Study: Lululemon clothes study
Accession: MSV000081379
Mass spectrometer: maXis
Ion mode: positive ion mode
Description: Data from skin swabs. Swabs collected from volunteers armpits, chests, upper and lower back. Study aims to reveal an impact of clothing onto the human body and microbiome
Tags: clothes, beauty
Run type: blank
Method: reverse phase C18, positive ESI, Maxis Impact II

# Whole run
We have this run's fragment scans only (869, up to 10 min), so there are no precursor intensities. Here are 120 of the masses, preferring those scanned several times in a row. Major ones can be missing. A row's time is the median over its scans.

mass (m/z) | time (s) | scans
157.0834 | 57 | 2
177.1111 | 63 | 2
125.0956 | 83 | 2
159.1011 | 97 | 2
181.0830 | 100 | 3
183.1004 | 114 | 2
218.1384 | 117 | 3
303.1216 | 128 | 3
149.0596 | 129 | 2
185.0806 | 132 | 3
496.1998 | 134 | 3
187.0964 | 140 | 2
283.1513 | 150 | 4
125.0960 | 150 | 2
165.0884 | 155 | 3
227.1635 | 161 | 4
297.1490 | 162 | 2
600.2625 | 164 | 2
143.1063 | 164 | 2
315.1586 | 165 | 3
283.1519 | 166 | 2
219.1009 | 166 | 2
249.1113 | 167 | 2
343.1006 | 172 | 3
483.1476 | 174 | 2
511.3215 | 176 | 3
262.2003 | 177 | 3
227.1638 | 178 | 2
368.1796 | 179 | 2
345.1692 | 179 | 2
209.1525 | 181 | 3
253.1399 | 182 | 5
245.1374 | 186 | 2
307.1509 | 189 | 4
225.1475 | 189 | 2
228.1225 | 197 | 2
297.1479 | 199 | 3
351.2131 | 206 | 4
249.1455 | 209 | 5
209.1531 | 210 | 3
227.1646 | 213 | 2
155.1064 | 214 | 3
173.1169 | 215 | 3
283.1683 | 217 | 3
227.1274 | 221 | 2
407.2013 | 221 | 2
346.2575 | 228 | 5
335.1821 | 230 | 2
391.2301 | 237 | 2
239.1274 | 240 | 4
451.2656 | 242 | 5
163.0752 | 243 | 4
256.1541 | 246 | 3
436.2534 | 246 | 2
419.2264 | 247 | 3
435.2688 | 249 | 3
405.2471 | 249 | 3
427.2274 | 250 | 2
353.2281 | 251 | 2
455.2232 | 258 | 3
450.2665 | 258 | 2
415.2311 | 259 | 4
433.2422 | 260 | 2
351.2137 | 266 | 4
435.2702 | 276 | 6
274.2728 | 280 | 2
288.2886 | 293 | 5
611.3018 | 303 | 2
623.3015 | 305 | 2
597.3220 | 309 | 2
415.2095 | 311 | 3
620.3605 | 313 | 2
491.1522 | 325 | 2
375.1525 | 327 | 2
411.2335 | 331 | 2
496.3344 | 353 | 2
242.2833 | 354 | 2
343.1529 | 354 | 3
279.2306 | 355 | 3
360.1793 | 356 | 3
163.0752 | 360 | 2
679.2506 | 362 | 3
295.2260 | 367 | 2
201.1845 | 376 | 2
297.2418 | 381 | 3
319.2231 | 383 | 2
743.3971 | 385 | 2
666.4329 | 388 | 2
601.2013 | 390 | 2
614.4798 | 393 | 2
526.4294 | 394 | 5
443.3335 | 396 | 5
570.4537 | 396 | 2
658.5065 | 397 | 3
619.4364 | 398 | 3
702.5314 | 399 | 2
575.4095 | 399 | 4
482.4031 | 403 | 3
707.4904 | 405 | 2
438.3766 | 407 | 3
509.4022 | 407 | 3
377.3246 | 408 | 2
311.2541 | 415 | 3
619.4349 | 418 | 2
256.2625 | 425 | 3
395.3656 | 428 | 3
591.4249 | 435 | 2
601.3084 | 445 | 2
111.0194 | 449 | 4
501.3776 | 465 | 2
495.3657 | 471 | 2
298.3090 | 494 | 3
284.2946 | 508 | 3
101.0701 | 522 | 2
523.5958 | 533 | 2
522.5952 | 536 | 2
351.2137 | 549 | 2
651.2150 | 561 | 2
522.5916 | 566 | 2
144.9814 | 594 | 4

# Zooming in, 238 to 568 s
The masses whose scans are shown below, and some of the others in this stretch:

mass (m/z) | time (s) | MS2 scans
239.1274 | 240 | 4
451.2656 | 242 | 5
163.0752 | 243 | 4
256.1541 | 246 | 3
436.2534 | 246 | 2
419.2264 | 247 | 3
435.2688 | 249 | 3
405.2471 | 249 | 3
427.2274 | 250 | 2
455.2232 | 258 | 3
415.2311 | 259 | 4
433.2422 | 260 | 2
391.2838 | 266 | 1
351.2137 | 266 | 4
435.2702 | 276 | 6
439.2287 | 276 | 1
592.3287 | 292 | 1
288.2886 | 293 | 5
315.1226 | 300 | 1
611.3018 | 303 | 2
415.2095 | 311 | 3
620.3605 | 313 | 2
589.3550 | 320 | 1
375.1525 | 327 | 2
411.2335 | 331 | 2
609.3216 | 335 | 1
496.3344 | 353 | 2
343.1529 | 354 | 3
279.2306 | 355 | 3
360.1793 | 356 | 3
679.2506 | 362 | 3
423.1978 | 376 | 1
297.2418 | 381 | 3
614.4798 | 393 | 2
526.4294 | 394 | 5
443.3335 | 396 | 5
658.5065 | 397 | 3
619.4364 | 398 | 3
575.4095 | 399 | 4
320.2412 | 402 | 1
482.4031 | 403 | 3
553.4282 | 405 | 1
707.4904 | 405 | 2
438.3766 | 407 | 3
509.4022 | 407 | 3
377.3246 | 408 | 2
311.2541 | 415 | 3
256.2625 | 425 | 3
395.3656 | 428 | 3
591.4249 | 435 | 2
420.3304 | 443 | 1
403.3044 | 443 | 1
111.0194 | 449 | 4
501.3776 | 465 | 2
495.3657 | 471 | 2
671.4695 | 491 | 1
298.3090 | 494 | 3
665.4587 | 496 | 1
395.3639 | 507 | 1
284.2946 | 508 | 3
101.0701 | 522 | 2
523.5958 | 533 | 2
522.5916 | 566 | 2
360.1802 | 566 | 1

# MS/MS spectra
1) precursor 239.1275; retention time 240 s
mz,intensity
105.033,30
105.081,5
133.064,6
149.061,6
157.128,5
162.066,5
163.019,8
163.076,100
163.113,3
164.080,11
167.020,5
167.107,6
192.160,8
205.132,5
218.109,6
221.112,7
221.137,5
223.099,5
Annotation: Ion C13H19O4+, likely [M+H]+ of C13H18O4; structure open. Class: Benzene and substituted derivatives.
Fragment ions: m/z 223.099 C12H15O4+; m/z 167.107 C10H15O2+; m/z 163.076 C10H11O2+; m/z 149.061 C9H9O2+; m/z 133.064 C9H9O+; m/z 105.033 C7H5O+

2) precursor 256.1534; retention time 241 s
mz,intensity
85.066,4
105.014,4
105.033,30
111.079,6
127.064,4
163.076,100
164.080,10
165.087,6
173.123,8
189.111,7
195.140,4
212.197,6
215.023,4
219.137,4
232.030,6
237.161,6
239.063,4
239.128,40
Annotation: Ion C13H22NO4+, likely [M+NH4]+ of C13H18O4; structure open. Class: Benzene and substituted derivatives.
Fragment ions: m/z 239.128 C13H19O4+; m/z 195.140 C12H19O2+; m/z 189.111 C9H17O4+; m/z 163.076 C10H11O2+; m/z 111.079 C7H11O+; m/z 105.033 C7H5O+

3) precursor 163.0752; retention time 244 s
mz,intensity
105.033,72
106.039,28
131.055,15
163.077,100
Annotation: Ion formula C10H11O2+; adduct and structure open.
Fragment ions: m/z 163.077 precursor; m/z 105.033 C7H5O+
Structure candidates for C10H10O2 [M+H]+, most likely first: Benzoylacetone, CC(=O)CC(=O)c1ccccc1, p=0.12; Allyl benzoate, C=CCOC(=O)c1ccccc1, p=0.12; something else, p=0.76

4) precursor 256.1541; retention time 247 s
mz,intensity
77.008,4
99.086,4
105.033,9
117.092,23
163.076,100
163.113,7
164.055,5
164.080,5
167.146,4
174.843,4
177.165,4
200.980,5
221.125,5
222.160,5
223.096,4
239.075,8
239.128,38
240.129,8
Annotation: Ion C13H22NO4+, likely [M+NH4]+ of C13H18O4; structure open. Class: Benzene and substituted derivatives.
Fragment ions: m/z 239.128 C13H19O4+; m/z 163.113 C11H15O+; m/z 163.076 C10H11O2+; m/z 117.092 C6H13O2+; m/z 105.033 C7H5O+

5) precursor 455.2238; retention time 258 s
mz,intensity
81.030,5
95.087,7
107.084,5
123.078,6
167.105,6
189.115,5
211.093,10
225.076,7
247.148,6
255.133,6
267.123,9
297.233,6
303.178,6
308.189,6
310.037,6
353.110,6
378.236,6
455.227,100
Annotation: Best ion formula, uncertain: C21H36NaO9+.
Fragment ions: m/z 455.227 precursor; m/z 211.093 C9H16NaO4+; m/z 189.115 C9H17O4+; m/z 123.078 C6H12NaO+; m/z 95.087 C7H11+; m/z 81.030 C3H6NaO+

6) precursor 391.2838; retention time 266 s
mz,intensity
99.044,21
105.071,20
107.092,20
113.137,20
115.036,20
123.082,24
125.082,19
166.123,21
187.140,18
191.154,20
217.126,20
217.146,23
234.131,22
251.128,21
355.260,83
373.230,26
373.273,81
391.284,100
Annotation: Best ion formula, uncertain: C24H39O4+.

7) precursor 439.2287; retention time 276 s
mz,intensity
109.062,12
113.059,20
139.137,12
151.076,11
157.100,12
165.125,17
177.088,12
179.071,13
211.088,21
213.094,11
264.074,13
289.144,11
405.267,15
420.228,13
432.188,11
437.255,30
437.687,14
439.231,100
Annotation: Best ion formula, uncertain: C21H36NaO8+. This ion alone may not settle the call.

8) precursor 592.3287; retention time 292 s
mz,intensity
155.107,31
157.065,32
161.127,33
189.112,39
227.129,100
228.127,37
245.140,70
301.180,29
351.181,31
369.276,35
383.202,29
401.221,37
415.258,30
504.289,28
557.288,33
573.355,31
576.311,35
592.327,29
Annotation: Losses from the precursor: H2O + NH3 to 557.288.

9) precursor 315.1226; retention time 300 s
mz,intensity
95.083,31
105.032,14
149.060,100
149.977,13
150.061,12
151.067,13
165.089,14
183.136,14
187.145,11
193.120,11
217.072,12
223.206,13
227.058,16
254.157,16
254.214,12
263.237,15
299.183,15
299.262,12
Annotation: Best ion formula, uncertain: C18H19O5+. A better scan would help confirm this. Much of the strong signal is not assigned to this ion.

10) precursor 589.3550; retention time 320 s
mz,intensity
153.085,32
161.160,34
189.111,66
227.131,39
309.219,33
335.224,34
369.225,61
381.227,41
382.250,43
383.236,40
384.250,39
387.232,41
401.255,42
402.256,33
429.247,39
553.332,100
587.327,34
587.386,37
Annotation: Losses from the precursor: 2 H2O to 553.332.

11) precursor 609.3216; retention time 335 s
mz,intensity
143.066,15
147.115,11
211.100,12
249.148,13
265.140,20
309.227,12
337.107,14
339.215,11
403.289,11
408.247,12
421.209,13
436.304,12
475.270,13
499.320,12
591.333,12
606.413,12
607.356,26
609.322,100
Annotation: Best ion formula, uncertain: C30H50NaO11+. This ion alone may not settle the call.
Fragment ions: m/z 609.322 precursor; m/z 403.289 C25H39O4+; m/z 337.107 C11H22NaO10+; m/z 309.227 C15H33O6+; m/z 265.140 C13H22NaO4+

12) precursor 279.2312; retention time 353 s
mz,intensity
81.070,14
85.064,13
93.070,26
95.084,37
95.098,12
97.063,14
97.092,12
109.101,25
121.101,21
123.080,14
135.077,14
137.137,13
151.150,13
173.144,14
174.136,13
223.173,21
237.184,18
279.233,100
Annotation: Ion formula C18H31O2+; adduct and structure open.
Fragment ions: m/z 279.233 precursor; m/z 237.184 C15H25O2+; m/z 123.080 C8H11O+; m/z 121.101 C9H13+; m/z 109.101 C8H13+; m/z 97.063 C6H9O+; m/z 95.084 C7H11+; m/z 93.070 C7H9+; m/z 85.064 C5H9O+; m/z 81.070 C6H9+

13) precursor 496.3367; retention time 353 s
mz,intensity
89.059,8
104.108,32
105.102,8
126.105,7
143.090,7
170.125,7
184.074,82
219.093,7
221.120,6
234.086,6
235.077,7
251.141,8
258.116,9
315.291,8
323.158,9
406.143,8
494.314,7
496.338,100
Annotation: Fragments are those of a lysophosphatidylcholine. Mass fits LPC 16:0, C24H50NO7P, as [M+H]+.
Fragment ions: m/z 496.338 precursor; m/z 315.291 C19H39O3+; m/z 104.108 C5H14NO+

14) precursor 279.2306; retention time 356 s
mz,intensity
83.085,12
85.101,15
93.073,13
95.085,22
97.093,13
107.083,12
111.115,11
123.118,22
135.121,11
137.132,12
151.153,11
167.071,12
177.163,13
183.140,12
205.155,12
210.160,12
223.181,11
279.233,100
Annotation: Ion formula C18H31O2+; adduct and structure open.
Fragment ions: m/z 279.233 precursor; m/z 183.140 C11H19O2+; m/z 177.163 C13H21+; m/z 137.132 C10H17+; m/z 123.118 C9H15+; m/z 95.085 C7H11+; m/z 85.101 C6H13+; m/z 83.085 C6H11+

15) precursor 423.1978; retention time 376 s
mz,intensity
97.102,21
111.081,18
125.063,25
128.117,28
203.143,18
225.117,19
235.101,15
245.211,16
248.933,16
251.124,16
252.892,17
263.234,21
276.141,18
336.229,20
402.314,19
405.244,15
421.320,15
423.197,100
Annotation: Low-mass fragments fit 128.117 C6H14N3+, 97.102 C7H13+.

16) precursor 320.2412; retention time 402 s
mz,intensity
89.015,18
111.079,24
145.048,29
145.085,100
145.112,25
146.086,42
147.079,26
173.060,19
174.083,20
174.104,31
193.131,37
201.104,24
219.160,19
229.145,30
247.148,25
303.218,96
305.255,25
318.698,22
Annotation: Ion formula C16H34NO5+; adduct and structure open. A better scan would help confirm this.

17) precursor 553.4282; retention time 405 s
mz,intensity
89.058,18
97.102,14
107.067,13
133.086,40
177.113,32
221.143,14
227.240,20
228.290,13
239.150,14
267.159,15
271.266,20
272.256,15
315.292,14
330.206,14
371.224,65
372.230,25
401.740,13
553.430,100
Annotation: Ion formula C29H61O9+; adduct and structure open. A better scan would help confirm this.

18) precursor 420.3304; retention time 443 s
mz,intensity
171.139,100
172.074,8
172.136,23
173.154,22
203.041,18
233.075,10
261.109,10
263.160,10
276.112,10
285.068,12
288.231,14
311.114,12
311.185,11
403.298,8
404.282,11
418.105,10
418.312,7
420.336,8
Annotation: Tentatively Triethylene glycol bis(2-ethylhexanoate), CCCCC(CC)C(=O)OCCOCCOCCOC(=O)C(CC)CCCC (C22H42O6, [M+NH4]+).
Fragment ions: m/z 420.336 precursor; m/z 288.231 C19H30NO+; m/z 173.154 C10H21O2+; m/z 171.139 C10H19O2+
Structure candidates for C22H42O6 [M+NH4]+, most likely first: Triethylene glycol bis(2-ethylhexanoate), CCCCC(CC)C(=O)OCCOCCOCCOC(=O)C(CC)CCCC, p=0.57; something else, p=0.43

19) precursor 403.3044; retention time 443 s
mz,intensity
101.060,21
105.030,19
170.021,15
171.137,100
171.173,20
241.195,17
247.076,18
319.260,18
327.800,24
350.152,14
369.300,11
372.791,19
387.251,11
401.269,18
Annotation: Elutes with scan 18, and together they fit one molecule, C22H42O6, as [M+NH4]+ there and [M+H]+ here. That would make the ion C22H43O6+.

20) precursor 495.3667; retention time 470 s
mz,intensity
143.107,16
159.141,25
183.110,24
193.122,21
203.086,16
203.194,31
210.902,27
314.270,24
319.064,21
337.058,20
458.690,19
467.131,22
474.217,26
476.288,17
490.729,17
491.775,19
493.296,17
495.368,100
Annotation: Ion formula C27H52NaO6+; adduct and structure open. This ion alone may not settle the call.

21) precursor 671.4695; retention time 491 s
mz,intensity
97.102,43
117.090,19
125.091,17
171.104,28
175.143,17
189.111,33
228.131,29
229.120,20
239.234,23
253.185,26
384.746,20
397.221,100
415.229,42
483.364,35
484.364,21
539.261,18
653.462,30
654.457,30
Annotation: Best ion formula, uncertain: C37H67O10+.
Fragment ions: m/z 653.462 C37H65O9+; m/z 483.364 C28H51O6+; m/z 415.229 C21H35O8+; m/z 397.221 C21H33O7+; m/z 239.234 C16H31O+; m/z 229.120 C15H17O2+; m/z 189.111 C9H17O4+; m/z 171.104 C9H15O3+; m/z 117.090 C6H13O2+; m/z 97.102 C7H13+

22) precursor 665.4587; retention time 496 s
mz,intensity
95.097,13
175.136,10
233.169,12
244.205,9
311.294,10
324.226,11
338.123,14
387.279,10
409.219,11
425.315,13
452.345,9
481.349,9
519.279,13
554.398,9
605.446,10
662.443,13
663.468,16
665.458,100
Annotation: Ion formula C36H66NaO9+; adduct and structure open. This ion alone may not settle the call.

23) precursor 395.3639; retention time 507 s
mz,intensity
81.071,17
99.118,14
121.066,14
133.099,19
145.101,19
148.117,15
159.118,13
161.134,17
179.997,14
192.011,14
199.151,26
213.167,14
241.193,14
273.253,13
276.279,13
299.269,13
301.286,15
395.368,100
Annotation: Best ion formula, uncertain: C29H47+. A better scan would help confirm this.

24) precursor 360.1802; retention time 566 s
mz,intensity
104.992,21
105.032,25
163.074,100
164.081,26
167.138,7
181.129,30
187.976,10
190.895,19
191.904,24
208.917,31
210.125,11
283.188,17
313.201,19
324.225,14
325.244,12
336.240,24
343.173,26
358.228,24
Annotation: Best ion formula, uncertain: C20H26NO5+. A better scan would help confirm this. Much of the strong signal is not assigned to this ion.

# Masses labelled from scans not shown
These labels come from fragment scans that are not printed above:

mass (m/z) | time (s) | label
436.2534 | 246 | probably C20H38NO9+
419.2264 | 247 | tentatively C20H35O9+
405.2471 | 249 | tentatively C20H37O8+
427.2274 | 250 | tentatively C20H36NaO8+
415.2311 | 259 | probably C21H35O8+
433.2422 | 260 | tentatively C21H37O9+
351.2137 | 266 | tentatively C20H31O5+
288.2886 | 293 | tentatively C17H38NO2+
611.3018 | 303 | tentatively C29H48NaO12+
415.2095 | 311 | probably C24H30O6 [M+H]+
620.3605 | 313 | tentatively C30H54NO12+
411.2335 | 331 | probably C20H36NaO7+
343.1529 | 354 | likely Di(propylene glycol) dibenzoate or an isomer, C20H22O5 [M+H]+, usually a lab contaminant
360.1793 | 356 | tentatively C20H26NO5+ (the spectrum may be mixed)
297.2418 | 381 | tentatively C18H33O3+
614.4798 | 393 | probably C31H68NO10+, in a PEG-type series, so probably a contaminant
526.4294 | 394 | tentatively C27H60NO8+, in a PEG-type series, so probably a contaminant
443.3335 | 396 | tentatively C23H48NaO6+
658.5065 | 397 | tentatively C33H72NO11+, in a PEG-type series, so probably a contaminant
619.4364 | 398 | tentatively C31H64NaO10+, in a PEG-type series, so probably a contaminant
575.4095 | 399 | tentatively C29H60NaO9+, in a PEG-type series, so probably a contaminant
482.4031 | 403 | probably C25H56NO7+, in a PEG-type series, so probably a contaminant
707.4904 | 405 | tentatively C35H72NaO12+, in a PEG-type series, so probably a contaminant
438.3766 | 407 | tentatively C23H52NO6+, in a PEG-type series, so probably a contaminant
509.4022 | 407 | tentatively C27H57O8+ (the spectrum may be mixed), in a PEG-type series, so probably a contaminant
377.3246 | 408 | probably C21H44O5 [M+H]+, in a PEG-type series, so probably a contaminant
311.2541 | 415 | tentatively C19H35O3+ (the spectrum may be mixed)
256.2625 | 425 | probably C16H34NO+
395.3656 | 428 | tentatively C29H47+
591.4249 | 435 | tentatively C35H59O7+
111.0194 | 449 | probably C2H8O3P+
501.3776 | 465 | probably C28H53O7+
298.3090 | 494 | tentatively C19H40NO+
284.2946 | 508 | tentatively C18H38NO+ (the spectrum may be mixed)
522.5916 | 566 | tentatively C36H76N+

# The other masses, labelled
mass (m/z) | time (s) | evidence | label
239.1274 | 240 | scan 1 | probably C13H18O4 [M+H]+
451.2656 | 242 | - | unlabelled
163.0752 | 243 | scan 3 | C10H11O2+
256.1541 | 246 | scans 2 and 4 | probably C13H18O4 [M+NH4]+
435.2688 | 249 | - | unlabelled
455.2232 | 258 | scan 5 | tentatively C21H36NaO9+
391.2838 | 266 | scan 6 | tentatively C24H39O4+
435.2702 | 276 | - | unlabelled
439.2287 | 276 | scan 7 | tentatively C21H36NaO8+
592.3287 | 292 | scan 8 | unlabelled
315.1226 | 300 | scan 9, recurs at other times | tentatively C18H19O5+ (the spectrum may be mixed) (perhaps background, or a peak's tail)
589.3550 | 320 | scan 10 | unlabelled
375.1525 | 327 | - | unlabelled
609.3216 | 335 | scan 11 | tentatively C30H50NaO11+
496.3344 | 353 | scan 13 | LPC 16:0, C24H50NO7P [M+H]+
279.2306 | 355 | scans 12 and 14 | C18H31O2+
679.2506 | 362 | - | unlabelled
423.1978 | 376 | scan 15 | unlabelled
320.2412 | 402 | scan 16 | probably C16H34NO5+
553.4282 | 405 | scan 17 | probably C29H61O9+, in a PEG-type series, so probably a contaminant
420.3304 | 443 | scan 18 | tentatively Triethylene glycol bis(2-ethylhexanoate), C22H42O6 [M+NH4]+, usually a lab contaminant
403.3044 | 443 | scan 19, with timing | probably [M+H]+ of the molecule that gives 420.3304 (tentatively Triethylene glycol bis(2-ethylhexanoate)), usually a lab contaminant
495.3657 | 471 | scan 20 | probably C27H52NaO6+
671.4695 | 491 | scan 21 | tentatively C37H67O10+
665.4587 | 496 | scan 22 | probably C36H66NaO9+
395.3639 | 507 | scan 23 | tentatively C29H47+
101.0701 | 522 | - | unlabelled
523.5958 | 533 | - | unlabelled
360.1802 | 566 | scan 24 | tentatively C20H26NO5+ (the spectrum may be mixed)

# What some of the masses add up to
- At 443 s, 2 masses probably come from one molecule, tentatively Triethylene glycol bis(2-ethylhexanoate) (C22H42O6), usually a lab contaminant: 420.3304 [M+NH4]+ and 403.3044 [M+H]+.